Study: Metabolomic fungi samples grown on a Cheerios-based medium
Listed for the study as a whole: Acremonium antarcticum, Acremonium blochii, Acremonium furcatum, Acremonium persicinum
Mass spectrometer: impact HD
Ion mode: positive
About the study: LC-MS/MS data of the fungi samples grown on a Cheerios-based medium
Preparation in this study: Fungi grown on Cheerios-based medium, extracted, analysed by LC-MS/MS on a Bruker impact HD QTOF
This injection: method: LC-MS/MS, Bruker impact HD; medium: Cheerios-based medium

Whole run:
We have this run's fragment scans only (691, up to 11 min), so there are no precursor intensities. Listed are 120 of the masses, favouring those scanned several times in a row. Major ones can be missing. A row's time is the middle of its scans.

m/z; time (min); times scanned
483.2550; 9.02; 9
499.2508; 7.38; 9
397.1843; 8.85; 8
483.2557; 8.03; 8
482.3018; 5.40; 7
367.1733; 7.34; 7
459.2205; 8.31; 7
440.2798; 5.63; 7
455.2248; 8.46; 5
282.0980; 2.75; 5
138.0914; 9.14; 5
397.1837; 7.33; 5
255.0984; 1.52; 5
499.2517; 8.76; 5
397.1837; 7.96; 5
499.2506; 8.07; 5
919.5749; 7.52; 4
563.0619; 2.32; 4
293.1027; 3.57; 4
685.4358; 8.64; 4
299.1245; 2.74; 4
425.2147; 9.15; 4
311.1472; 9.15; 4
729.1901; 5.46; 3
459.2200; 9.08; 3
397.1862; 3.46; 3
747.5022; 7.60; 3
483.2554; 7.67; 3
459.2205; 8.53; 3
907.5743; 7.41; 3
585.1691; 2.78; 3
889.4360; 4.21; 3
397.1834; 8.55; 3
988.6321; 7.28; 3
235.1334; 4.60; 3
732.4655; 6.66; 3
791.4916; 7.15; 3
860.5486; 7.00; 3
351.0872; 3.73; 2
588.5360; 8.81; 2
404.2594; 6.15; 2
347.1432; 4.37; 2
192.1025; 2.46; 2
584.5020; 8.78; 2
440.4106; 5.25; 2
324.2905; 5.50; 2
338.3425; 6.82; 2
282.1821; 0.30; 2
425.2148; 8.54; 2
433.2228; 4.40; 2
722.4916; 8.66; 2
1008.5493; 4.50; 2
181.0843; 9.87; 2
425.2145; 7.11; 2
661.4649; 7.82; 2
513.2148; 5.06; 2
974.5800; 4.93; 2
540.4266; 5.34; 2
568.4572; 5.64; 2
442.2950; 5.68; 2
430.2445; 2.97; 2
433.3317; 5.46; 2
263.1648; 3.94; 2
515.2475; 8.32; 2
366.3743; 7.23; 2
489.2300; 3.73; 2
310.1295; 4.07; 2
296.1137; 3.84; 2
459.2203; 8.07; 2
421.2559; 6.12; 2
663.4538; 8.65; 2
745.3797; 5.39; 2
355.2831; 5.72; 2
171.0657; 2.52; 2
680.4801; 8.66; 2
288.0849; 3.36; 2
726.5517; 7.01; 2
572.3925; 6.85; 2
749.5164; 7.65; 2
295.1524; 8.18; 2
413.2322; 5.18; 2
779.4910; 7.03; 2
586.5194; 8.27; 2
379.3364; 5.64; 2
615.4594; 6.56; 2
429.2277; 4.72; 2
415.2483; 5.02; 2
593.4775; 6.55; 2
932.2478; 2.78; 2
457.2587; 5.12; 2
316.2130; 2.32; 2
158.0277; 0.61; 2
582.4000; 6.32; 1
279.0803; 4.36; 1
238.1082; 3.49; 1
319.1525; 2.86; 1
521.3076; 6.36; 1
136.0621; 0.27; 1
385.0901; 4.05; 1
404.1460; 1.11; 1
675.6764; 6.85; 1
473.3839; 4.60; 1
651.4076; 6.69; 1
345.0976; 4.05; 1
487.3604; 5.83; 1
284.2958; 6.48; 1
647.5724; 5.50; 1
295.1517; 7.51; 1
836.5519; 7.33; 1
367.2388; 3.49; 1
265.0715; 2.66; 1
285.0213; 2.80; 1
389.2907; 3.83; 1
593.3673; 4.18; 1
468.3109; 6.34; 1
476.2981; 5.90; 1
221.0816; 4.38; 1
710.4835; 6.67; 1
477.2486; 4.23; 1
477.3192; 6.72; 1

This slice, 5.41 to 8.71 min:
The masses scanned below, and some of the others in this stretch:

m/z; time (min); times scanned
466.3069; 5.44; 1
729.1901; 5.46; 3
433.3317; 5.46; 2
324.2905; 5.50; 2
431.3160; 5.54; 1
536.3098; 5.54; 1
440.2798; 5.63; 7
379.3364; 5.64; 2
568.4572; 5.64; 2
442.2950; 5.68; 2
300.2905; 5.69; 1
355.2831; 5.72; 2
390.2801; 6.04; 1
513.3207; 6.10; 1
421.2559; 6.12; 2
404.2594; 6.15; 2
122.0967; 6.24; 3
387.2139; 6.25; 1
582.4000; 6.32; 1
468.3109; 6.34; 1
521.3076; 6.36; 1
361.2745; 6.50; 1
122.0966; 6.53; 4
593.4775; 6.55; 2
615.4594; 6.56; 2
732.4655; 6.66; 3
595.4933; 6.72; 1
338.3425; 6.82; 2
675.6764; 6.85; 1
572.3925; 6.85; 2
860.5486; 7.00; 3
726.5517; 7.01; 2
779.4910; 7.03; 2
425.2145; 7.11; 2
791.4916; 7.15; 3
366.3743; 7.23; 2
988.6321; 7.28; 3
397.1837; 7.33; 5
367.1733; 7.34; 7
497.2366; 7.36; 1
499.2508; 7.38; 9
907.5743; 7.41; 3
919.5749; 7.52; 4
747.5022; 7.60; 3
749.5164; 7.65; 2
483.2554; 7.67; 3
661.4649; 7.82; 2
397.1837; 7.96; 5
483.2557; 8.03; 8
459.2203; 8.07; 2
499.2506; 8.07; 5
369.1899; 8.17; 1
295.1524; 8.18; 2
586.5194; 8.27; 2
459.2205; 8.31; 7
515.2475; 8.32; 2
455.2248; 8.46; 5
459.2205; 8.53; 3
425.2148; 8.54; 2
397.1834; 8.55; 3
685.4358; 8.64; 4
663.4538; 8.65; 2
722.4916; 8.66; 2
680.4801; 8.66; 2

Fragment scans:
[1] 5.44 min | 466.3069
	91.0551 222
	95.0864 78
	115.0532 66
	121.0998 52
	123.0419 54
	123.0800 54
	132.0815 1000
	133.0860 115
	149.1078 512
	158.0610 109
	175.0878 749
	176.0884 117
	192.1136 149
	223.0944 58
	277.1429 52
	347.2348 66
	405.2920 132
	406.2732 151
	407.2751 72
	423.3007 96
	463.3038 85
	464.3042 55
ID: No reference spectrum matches. Tentative formulas, best first: C28H40N3O3+ 0.16. Small ions: 132.0815 C9H10N+, 95.0864 C7H11+, 91.0551 C7H7+. Possible markers: 91.0551 (benzyl or tropylium).

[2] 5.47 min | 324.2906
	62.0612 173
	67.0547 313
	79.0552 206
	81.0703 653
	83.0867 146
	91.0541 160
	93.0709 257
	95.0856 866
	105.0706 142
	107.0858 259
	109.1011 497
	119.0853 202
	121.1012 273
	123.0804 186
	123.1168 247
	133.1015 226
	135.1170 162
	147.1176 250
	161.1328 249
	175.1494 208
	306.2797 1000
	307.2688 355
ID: Fragment formulas: 306.2797 C20H36NO+, 95.0856 C7H11+, 81.0703 C6H9+. Ion formula C20H38NO2+; adduct and structure open. Confidence 1.00.

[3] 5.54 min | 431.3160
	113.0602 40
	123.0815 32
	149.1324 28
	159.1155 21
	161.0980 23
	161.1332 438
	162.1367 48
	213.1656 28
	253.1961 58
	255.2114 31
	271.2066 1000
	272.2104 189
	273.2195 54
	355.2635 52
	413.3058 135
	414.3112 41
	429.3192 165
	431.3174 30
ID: Assigned product ions: 271.2066 C19H27O+, 161.1332 C12H17+. Ion formula C27H43O4+; adduct and structure open. Confidence 0.99.

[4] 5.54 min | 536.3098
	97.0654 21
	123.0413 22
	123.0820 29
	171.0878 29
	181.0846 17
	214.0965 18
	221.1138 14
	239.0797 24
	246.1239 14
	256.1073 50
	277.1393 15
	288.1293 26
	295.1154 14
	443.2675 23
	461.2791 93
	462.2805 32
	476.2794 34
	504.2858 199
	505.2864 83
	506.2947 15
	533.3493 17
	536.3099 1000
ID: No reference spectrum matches. No formula scored well. Precursor loses CH4O to 504.2858, C2H5NO2 to 461.2791.

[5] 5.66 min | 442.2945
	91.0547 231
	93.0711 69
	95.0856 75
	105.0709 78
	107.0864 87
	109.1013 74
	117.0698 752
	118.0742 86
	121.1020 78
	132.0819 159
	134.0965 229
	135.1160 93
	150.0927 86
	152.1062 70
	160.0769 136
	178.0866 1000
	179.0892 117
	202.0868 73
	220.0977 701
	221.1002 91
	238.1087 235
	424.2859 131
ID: Fragments: 238.1087 C12H16NO4+, 220.0977 C12H14NO3+, 178.0866 C10H12NO2+, 134.0965 C9H12N+, 117.0698 C9H9+, 91.0547 C7H7+. Tentative composition C27H40NO4+. Confidence 0.78.

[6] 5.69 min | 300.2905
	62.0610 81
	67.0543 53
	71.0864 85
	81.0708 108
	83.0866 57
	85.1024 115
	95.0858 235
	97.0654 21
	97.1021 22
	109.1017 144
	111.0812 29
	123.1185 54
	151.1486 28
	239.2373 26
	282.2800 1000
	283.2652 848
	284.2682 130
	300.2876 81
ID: Fragment formulas: 283.2652 C18H35O2+, 282.2800 C18H36NO+, 85.1024 C6H13+. [M+H]+ of C18H37NO2. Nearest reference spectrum Palmitoylethanolamide, CCCCCCCCCCCCCCCC(=O)NCCO; the fit is partial, so an isomer is as likely. In shorthand, NAE 16:0. Chain isomers are possible.

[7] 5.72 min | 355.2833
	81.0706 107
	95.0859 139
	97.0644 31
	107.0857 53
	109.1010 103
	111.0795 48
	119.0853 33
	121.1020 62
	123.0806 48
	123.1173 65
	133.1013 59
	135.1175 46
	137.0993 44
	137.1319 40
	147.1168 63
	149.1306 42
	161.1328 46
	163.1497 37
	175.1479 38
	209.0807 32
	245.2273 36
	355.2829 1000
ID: Assigned product ions: 123.1173 C9H15+, 109.1010 C8H13+, 95.0859 C7H11+, 81.0706 C6H9+. Ion formula C21H39O4+; adduct and structure open. Confidence 1.00.

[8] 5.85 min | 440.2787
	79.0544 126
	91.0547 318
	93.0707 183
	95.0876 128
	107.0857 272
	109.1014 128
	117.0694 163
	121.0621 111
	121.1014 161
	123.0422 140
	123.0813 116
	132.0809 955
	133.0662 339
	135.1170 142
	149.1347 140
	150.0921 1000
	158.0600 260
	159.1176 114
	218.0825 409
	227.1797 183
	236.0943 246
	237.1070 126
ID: Tentative composition C27H38NO4+. This spectrum alone may not be enough to confirm it. Confidence 0.55.

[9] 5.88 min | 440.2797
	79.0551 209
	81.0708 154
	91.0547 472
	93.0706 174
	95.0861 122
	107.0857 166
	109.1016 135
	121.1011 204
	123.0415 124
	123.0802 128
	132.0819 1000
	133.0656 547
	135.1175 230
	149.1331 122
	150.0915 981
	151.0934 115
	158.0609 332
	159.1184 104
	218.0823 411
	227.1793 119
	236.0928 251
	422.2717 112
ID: Fragment formulas: 150.0915 C9H12NO+, 133.0656 C9H9O+, 132.0819 C9H10N+, 91.0547 C7H7+. Level 4: C27H37NO4 | [M+H]+.

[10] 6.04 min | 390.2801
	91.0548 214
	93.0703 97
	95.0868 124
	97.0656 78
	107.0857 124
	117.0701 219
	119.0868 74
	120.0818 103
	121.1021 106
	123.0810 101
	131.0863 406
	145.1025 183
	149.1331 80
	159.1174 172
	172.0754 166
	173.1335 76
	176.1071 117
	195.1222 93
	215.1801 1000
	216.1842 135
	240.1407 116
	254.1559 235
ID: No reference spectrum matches. Tentative formulas, best first: C27H36NO+ 0.80. The first would be C27H35NO as [M+H]+. Under C27H36NO+: assigned product ions: 254.1559 C17H20NO+, 215.1801 C16H23+, 145.1025 C11H13+, 131.0863 C10H11+, 117.0701 C9H9+, 91.0548 C7H7+.

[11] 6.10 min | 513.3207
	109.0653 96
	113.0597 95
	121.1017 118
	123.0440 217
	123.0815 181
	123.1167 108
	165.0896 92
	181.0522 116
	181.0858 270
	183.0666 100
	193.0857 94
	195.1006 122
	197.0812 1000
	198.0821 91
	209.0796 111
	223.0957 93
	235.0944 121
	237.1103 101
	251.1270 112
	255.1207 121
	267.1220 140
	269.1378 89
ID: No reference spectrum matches. No formula scored well. Small ions: 121.1017 C9H13+.

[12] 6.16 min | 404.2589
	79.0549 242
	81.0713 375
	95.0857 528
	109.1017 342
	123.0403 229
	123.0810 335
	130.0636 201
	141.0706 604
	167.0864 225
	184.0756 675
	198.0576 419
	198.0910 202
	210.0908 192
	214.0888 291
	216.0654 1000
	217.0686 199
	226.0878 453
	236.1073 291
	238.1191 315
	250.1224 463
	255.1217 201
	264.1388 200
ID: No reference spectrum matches. Tentative formulas, best first: C19H38N3O4S+ 0.09. Small ions: 141.0706 C11H9+, 109.1017 C8H13+, 95.0857 C7H11+, 81.0713 C6H9+, 79.0549 C6H7+.

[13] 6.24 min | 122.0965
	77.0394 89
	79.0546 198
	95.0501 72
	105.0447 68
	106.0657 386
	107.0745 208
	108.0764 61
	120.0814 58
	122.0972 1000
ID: Fragments: 106.0657 C7H8N+, 79.0546 C6H7+, 77.0394 C6H5+. Likely formula C8H11N ([M+H]+, ion C8H12N+). Confidence 1.00.
Structure candidates for C8H11N [M+H]+, most likely first:
- 2,4,6-Trimethylpyridine, Cc1cc(C)nc(C)c1 (0.38)
- 2,3,6-trimethylpyridine, Cc1ccc(C)c(C)n1 (0.04)
- something else (0.58)

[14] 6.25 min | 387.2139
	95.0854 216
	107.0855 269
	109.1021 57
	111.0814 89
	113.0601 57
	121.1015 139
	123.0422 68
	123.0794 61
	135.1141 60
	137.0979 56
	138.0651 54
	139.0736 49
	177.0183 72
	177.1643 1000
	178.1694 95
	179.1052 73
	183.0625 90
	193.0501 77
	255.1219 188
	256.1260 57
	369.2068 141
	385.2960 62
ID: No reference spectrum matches. Tentative formulas, best first: C21H32NaO5+ 0.38. Small ions: 121.1015 C9H13+, 111.0814 C7H11O+, 109.1021 C8H13+, 107.0855 C8H11+, 95.0854 C7H11+.

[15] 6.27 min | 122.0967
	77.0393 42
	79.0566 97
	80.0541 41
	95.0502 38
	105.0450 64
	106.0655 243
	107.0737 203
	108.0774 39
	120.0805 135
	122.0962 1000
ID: Fragments: 106.0655 C7H8N+, 77.0393 C6H5+. Likely formula C8H11N ([M+H]+, ion C8H12N+). Confidence 1.00. Likely class: Pyridines and derivatives.
Structure candidates for C8H11N [M+H]+, most likely first:
- 2,4,6-Trimethylpyridine, Cc1cc(C)nc(C)c1 (0.38)
- 2,3,6-trimethylpyridine, Cc1ccc(C)c(C)n1 (0.04)
- something else (0.58)

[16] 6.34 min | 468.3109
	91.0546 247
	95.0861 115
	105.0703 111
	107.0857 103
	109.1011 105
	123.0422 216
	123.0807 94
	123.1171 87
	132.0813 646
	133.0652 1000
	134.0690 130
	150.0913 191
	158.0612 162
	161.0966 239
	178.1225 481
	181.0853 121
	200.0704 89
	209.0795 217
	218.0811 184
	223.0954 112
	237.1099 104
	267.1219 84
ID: Fragments: 178.1225 C11H16NO+, 133.0652 C9H9O+, 132.0813 C9H10N+. Tentative composition C29H42NO4+. Confidence 0.86.

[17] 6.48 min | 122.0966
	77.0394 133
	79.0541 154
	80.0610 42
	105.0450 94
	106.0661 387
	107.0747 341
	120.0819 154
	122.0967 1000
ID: Fragment formulas: 106.0661 C7H8N+, 79.0541 C6H7+, 77.0394 C6H5+. Likely formula C8H11N ([M+H]+, ion C8H12N+). Confidence 1.00.
Structure candidates for C8H11N [M+H]+, most likely first:
- 2,4,6-Trimethylpyridine, Cc1cc(C)nc(C)c1 (0.38)
- 2,3,6-trimethylpyridine, Cc1ccc(C)c(C)n1 (0.04)
- something else (0.58)

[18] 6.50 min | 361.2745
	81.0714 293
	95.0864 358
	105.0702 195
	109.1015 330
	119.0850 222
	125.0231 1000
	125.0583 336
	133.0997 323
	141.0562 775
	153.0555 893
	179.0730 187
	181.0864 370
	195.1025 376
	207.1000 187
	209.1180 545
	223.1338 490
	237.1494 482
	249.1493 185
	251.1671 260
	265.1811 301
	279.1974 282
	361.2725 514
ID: Assigned ions: 209.1180 C12H17O3+, 153.0555 C8H9O3+, 141.0562 C7H9O3+, 125.0231 C6H5O3+. Tentative composition C23H37O3+. Confidence 0.86.
Structure candidates for C23H36O3 [M+H]+, most likely first:
- Drostanolone propionate, CCC(=O)OC1CCC2C3CCC4CC(=O)C(C)CC4(C)C3CCC12C (0.10)
- something else (0.90)

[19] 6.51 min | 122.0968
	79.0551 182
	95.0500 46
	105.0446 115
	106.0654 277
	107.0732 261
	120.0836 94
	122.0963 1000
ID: Likely formula C8H11N ([M+H]+, ion C8H12N+). Confidence 0.99.
Structure candidates for C8H11N [M+H]+, most likely first:
- 2,4,6-Trimethylpyridine, Cc1cc(C)nc(C)c1 (0.38)
- 2,3,6-trimethylpyridine, Cc1ccc(C)c(C)n1 (0.04)
- something else (0.58)

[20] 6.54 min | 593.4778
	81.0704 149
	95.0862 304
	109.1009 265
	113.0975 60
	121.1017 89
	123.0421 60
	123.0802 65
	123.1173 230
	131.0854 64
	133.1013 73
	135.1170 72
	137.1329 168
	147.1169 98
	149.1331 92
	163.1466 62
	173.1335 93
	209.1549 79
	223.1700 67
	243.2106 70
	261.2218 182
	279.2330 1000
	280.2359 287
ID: Assigned ions: 279.2330 C18H31O2+, 261.2218 C18H29O+, 137.1329 C10H17+, 123.1173 C9H15+, 109.1009 C8H13+, 95.0862 C7H11+. Ion formula C36H65O6+; adduct and structure open. Confidence 1.00.

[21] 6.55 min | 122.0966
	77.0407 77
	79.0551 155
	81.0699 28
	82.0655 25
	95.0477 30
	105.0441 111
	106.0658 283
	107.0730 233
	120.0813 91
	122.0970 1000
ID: Fragments: 106.0658 C7H8N+, 82.0655 C5H8N+, 81.0699 C6H9+, 79.0551 C6H7+. Ion formula C8H12N+; adduct and structure open. Confidence 1.00.

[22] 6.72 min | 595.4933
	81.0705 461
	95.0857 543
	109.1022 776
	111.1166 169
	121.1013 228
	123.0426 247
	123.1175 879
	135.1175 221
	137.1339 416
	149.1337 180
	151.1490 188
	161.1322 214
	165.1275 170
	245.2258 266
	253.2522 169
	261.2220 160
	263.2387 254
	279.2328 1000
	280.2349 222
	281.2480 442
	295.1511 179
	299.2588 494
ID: Fragments: 279.2328 C18H31O2+, 123.1175 C9H15+, 109.1022 C8H13+. Tentatively the lipid FA 36:3;O4 (C36H66O6, [M+H]+). Confidence 0.64.

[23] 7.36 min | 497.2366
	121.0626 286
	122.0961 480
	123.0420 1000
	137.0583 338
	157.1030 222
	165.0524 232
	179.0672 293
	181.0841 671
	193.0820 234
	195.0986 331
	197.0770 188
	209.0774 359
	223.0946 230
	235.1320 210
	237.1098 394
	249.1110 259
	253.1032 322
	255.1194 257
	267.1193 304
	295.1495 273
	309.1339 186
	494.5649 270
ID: Peaks explained: 237.1098 C11H18NaO4+, 209.0774 C9H14NaO4+, 195.0986 C9H16NaO3+, 181.0841 C8H14NaO3+, 179.0672 C8H12NaO3+, 121.0626 C6H10NaO+. Tentative composition C23H38NaO10+. Confidence 0.65.

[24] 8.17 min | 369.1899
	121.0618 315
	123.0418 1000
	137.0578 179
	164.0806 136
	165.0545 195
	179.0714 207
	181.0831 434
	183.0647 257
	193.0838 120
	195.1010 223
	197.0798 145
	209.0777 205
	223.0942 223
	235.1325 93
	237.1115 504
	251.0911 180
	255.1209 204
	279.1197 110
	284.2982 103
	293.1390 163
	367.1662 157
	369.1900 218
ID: Fragment formulas: 237.1115 C13H17O4+, 195.1010 C11H15O3+, 183.0647 C9H11O4+. Tentative composition C19H29O7+. Some main peaks are unassigned, so the spectrum may be mixed.

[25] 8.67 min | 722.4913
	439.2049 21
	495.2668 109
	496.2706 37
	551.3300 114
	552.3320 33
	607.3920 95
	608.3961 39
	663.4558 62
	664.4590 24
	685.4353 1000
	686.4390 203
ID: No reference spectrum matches. No formula scored well.

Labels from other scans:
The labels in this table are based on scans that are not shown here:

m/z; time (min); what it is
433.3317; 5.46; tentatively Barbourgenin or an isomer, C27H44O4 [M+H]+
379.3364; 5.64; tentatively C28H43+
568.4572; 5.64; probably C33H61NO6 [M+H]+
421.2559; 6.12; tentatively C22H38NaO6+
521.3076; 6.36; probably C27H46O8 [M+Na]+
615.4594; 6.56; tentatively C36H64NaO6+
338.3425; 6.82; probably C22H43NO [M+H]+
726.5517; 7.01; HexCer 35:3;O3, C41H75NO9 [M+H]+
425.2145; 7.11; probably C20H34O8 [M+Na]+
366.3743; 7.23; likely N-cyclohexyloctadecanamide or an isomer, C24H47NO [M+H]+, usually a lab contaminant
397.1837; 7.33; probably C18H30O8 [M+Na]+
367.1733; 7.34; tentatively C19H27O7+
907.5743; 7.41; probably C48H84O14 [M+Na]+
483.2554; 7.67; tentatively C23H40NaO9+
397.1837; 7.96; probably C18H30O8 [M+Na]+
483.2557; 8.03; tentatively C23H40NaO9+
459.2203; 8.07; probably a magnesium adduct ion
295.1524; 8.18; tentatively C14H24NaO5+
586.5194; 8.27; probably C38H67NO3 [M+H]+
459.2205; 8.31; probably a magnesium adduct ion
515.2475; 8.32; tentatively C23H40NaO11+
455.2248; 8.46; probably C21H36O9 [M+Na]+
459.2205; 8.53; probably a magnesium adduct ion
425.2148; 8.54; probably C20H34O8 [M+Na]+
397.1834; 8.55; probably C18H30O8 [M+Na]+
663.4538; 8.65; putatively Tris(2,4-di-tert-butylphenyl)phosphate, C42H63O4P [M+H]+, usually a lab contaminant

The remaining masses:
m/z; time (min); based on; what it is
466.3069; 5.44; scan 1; unassigned
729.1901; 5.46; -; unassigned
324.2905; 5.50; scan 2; C20H38NO2+
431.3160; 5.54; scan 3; C27H43O4+
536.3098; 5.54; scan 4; unassigned
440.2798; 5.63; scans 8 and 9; probably C27H37NO4 [M+H]+
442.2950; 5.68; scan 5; tentatively C27H40NO4+
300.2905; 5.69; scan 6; tentatively Palmitoylethanolamide or an isomer, C18H37NO2 [M+H]+
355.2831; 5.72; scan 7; C21H39O4+
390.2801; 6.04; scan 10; unassigned
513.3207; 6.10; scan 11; unassigned
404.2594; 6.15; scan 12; unassigned
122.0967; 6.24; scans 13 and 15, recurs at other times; probably C8H11N [M+H]+ (perhaps background, or a peak's tail)
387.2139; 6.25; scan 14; unassigned
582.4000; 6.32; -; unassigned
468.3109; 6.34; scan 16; tentatively C29H42NO4+
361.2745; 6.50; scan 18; tentatively C23H37O3+
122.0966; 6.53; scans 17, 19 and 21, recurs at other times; probably C8H11N [M+H]+ (perhaps background, or a peak's tail)
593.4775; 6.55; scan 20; C36H65O6+
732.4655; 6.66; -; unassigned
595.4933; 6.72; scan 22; tentatively FA 36:3;O4, C36H66O6 [M+H]+
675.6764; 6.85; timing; probably [2M+H]+ of the molecule that gives 338.3425 (C22H43NO)
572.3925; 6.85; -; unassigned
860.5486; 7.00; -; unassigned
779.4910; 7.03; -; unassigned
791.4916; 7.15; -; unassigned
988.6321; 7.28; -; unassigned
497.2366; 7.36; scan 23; tentatively C23H38NaO10+
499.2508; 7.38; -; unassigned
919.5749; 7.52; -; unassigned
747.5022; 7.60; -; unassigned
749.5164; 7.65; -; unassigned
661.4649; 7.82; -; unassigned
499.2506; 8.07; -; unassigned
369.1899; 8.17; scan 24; tentatively C19H29O7+ (the spectrum may be mixed)
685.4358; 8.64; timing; probably [M+Na]+ of the molecule that gives 663.4538 (putatively Tris(2,4-di-tert-butylphenyl)phosphate), usually a lab contaminant
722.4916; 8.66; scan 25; unassigned
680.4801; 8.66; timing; probably [M+NH4]+ of the molecule that gives 663.4538 (putatively Tris(2,4-di-tert-butylphenyl)phosphate), usually a lab contaminant

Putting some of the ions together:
- At 6.82 min, 2 masses probably come from one molecule, C22H43NO: 338.3425 [M+H]+ and 675.6764 [2M+H]+.
- At 8.65 min, 3 masses probably come from one molecule, putatively Tris(2,4-di-tert-butylphenyl)phosphate (C42H63O4P), usually a lab contaminant: 663.4538 [M+H]+, 685.4358 [M+Na]+ and 680.4801 [M+NH4]+.